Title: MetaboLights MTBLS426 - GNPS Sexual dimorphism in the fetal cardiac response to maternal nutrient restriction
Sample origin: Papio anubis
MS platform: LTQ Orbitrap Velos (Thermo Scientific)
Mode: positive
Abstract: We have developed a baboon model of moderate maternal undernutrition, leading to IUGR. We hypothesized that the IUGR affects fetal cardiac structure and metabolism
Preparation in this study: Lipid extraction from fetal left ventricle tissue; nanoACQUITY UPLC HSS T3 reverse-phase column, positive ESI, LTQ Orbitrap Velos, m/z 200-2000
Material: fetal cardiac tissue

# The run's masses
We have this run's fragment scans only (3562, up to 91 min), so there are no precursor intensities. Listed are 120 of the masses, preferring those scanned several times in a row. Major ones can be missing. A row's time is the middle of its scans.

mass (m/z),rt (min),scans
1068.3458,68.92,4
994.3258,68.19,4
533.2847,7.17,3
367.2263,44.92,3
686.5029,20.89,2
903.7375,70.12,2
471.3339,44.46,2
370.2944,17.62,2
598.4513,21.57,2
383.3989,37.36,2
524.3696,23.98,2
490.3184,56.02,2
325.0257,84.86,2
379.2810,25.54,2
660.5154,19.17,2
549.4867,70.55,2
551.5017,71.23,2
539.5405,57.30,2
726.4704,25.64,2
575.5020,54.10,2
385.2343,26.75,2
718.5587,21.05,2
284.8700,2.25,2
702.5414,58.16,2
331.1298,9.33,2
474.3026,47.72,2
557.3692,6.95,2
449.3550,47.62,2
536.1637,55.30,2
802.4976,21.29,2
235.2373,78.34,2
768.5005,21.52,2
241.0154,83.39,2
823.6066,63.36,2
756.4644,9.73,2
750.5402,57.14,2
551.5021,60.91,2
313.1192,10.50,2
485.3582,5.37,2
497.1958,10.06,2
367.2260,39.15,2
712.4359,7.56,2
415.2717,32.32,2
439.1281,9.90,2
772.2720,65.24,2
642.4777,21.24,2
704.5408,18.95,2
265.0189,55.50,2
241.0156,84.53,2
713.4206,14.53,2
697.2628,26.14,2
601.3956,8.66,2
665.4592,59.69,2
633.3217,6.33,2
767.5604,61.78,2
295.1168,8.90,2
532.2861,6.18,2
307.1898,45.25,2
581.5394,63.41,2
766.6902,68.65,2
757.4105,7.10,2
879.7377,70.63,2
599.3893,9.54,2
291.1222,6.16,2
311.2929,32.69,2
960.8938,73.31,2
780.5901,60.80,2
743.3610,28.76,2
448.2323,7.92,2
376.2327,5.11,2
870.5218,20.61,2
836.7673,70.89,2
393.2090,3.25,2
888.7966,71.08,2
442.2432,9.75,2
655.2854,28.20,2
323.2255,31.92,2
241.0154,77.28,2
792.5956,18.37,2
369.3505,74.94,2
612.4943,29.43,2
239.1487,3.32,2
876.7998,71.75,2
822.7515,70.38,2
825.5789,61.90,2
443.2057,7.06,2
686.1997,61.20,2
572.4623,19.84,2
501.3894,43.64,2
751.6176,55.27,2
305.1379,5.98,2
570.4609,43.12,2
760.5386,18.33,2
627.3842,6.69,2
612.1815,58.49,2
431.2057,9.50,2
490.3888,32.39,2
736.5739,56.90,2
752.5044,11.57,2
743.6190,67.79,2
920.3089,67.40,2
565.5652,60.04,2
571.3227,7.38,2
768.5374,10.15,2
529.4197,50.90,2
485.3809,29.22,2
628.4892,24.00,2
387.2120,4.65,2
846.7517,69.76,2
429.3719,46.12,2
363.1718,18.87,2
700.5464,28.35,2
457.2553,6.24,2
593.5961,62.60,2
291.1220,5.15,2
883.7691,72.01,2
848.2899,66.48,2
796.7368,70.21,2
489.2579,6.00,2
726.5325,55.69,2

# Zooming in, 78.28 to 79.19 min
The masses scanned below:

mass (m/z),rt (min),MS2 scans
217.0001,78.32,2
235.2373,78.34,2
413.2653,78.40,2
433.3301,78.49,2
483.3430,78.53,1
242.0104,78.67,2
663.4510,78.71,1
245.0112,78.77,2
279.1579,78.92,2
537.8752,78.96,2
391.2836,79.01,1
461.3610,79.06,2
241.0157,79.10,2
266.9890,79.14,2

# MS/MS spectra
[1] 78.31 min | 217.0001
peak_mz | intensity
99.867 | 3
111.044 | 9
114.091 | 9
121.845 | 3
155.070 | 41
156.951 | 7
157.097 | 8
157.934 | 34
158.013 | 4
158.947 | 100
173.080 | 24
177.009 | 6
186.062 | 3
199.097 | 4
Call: Not annotated.

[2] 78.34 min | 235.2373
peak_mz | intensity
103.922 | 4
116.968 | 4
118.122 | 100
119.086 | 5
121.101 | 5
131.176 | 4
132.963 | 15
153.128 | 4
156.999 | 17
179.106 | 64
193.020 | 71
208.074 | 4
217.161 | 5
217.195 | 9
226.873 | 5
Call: Best ion formula, uncertain: C12H31N2O2+. This spectrum alone may not be enough to confirm it.

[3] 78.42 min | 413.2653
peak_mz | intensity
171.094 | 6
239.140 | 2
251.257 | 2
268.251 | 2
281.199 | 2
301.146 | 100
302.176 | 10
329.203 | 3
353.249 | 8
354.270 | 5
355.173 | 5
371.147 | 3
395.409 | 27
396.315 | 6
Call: Best ion formula, uncertain: C24H38NaO4+. Some main peaks are unassigned, so the spectrum may be mixed.

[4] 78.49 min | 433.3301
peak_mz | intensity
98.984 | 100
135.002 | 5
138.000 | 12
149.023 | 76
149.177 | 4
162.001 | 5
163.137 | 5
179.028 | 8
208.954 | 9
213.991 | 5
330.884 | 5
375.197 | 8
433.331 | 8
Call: Best ion formula, uncertain: C27H45O4+. Some main peaks are unassigned, so the spectrum may be mixed.

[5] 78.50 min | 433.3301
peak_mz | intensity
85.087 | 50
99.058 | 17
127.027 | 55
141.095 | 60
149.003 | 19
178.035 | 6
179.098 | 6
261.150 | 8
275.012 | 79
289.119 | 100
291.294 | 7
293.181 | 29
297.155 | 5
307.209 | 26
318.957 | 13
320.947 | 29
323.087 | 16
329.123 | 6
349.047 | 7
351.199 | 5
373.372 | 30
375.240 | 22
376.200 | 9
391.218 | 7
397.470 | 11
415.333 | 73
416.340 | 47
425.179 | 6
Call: Best ion formula, uncertain: C27H45O4+. Some main peaks are unassigned, so the spectrum may be mixed.

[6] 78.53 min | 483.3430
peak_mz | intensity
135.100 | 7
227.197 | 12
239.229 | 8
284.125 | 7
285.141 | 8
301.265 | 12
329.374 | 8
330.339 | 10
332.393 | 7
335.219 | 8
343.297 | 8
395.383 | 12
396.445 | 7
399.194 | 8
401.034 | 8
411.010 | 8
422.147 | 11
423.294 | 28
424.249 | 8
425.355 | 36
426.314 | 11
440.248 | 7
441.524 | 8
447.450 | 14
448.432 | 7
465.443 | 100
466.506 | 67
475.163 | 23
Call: Best ion formula, uncertain: C29H48NaO4+. This ion alone may not settle the call. Some main peaks are unassigned, so the spectrum may be mixed.

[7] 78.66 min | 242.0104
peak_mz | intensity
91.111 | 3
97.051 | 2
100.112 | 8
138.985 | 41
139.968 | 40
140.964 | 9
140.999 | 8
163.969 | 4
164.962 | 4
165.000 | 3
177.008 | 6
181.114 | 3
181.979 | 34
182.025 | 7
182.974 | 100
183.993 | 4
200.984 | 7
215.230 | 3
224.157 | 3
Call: Reads as inorganic or metal-containing ion. (p = 0.80)

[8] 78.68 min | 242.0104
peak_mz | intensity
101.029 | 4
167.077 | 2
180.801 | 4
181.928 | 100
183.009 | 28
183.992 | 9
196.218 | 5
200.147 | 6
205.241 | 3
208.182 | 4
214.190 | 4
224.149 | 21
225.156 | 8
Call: Reads as inorganic or metal-containing ion. This scan alone may not settle the call. (p = 0.78)

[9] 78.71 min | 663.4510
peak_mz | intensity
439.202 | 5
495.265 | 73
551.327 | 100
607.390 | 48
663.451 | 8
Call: Likely Tris(2,4-di-tert-butylphenyl)phosphate, CC(C)(C)c1ccc(OP(=O)(Oc2ccc(C(C)(C)C)cc2C(C)(C)C)Oc2ccc(C(C)(C)C)cc2C(C)(C)C)c(C(C)(C)C)c1 (C42H63O4P, [M+H]+). (p = 0.80). Class: Organic phosphoric acids and derivatives.
Peak assignments: 439.202: C26H32O4P+; 495.265: C30H40O4P+ (loss of C12H24); 551.327: C34H48O4P+ (loss of C8H16); 607.390: C38H56O4P+ (loss of C4H8); 663.451: precursor
Chance of each structure for C42H63O4P [M+H]+: Tris(2,4-di-tert-butylphenyl)phosphate, CC(C)(C)c1ccc(OP(=O)(Oc2ccc(C(C)(C)C)cc2C(C)(C)C)Oc2ccc(C(C)(C)C)cc2C(C)(C)C)c(C(C)(C)C)c1 (0.80); tris(3,5-ditert-butylphenyl) phosphate, CC(C)(C)c1cc(OP(=O)(Oc2cc(C(C)(C)C)cc(C(C)(C)C)c2)Oc2cc(C(C)(C)C)cc(C(C)(C)C)c2)cc(C(C)(C)C)c1 (0.04); other (0.16)

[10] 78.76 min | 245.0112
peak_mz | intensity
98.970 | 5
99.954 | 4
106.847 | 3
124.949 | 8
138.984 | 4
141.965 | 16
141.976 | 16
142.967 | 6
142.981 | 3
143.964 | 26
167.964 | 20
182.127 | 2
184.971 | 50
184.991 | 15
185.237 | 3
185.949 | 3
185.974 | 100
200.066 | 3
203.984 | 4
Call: Reads as inorganic or metal-containing ion. (p = 0.80)

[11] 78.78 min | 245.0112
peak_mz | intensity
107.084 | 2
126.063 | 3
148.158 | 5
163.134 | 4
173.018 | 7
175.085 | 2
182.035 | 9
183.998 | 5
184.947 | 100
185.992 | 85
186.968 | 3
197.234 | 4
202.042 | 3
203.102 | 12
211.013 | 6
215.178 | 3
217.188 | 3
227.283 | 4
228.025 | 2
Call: Reads as inorganic or metal-containing ion. This scan alone may not settle the call. (p = 0.78)

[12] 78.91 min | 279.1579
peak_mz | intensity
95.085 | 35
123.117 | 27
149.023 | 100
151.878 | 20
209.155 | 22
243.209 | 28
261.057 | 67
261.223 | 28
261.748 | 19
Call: Likely formula C16H22O4 ([M+H]+, ion C16H23O4+).

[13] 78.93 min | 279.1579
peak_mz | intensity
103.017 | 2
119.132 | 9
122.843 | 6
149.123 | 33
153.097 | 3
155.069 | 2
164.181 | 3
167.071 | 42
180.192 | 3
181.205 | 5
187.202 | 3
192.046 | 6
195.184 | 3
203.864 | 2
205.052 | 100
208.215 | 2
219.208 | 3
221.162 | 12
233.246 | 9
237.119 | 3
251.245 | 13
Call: The ion is C16H23O4+. This scan alone may not settle the call. Some main peaks are unassigned, so the spectrum may be mixed.

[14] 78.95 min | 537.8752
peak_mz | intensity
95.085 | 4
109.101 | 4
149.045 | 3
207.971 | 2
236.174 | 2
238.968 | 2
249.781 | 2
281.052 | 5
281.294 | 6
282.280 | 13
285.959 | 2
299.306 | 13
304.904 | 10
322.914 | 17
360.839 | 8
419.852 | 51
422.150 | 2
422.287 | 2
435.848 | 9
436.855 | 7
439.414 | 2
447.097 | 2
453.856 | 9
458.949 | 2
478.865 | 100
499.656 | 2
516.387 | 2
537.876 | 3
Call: Reads as inorganic or metal-containing ion. (p = 0.80)

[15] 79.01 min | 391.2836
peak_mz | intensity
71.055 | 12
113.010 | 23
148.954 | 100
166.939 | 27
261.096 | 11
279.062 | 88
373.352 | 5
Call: Best ion formula, uncertain: C24H39O4+. This scan alone may not settle the call. Some main peaks are unassigned, so the spectrum may be mixed.

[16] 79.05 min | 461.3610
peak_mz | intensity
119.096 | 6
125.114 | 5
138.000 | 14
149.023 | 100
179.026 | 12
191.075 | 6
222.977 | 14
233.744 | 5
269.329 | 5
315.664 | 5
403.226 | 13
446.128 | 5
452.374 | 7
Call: Best ion formula, uncertain: C29H49O4+. This spectrum alone may not be enough to confirm it. (p = 0.68).
Peak assignments: 149.023: C8H5O3+
Chance of each structure for C29H48O4 [M+H]+: 1-O-decyl 2-O-undecyl benzene-1,2-dicarboxylate, CCCCCCCCCCCOC(=O)c1ccccc1C(=O)OCCCCCCCCCC (0.10); 2-henicosoxycarbonylbenzoic acid, CCCCCCCCCCCCCCCCCCCCCOC(=O)c1ccccc1C(=O)O (0.03); other (0.87)

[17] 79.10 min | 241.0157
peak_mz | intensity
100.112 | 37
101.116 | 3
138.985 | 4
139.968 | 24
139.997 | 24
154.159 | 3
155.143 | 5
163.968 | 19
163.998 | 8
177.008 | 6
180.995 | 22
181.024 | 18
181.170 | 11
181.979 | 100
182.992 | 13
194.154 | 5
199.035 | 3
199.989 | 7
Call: Probably not a sample metabolite as such: calcium adduct ion, CaC4H13N2O5S+. (p = 0.69)

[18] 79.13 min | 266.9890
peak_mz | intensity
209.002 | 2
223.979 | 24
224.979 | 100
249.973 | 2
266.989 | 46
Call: Reads as inorganic or metal-containing ion. (p = 0.80)

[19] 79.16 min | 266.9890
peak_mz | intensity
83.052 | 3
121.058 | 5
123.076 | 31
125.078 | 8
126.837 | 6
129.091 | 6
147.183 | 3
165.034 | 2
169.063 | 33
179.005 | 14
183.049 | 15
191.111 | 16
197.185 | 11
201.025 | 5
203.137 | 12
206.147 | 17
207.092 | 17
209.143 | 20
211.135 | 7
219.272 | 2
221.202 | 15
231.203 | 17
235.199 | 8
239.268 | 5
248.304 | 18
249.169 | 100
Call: Reads as inorganic or metal-containing ion. This scan alone may not settle the call. (p = 0.78)

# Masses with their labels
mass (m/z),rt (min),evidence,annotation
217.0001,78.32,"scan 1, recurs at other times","no label (perhaps background, or a peak's tail)"
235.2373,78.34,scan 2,tentatively C12H31N2O2+
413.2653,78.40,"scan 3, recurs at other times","tentatively C24H38NaO4+ (the spectrum may be mixed) (perhaps background, or a peak's tail)"
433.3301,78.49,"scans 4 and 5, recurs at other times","tentatively C27H45O4+ (the spectrum may be mixed) (perhaps background, or a peak's tail)"
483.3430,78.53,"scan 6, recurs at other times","tentatively C29H48NaO4+ (the spectrum may be mixed) (perhaps background, or a peak's tail)"
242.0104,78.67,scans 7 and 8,probably an inorganic or metal-containing ion
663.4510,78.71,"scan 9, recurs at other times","likely Tris(2,4-di-tert-butylphenyl)phosphate, C42H63O4P [M+H]+, usually a lab contaminant (perhaps background, or a peak's tail)"
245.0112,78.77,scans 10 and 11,probably an inorganic or metal-containing ion
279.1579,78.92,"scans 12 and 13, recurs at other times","probably C16H22O4 [M+H]+ (perhaps background, or a peak's tail)"
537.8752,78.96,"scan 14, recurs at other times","probably an inorganic or metal-containing ion (perhaps background, or a peak's tail)"
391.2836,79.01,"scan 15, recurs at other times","tentatively C24H39O4+ (the spectrum may be mixed) (perhaps background, or a peak's tail)"
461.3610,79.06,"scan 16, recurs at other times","tentatively C29H49O4+ (perhaps background, or a peak's tail)"
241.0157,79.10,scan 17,probably a calcium adduct ion
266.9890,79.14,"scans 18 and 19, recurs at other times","probably an inorganic or metal-containing ion (perhaps background, or a peak's tail)"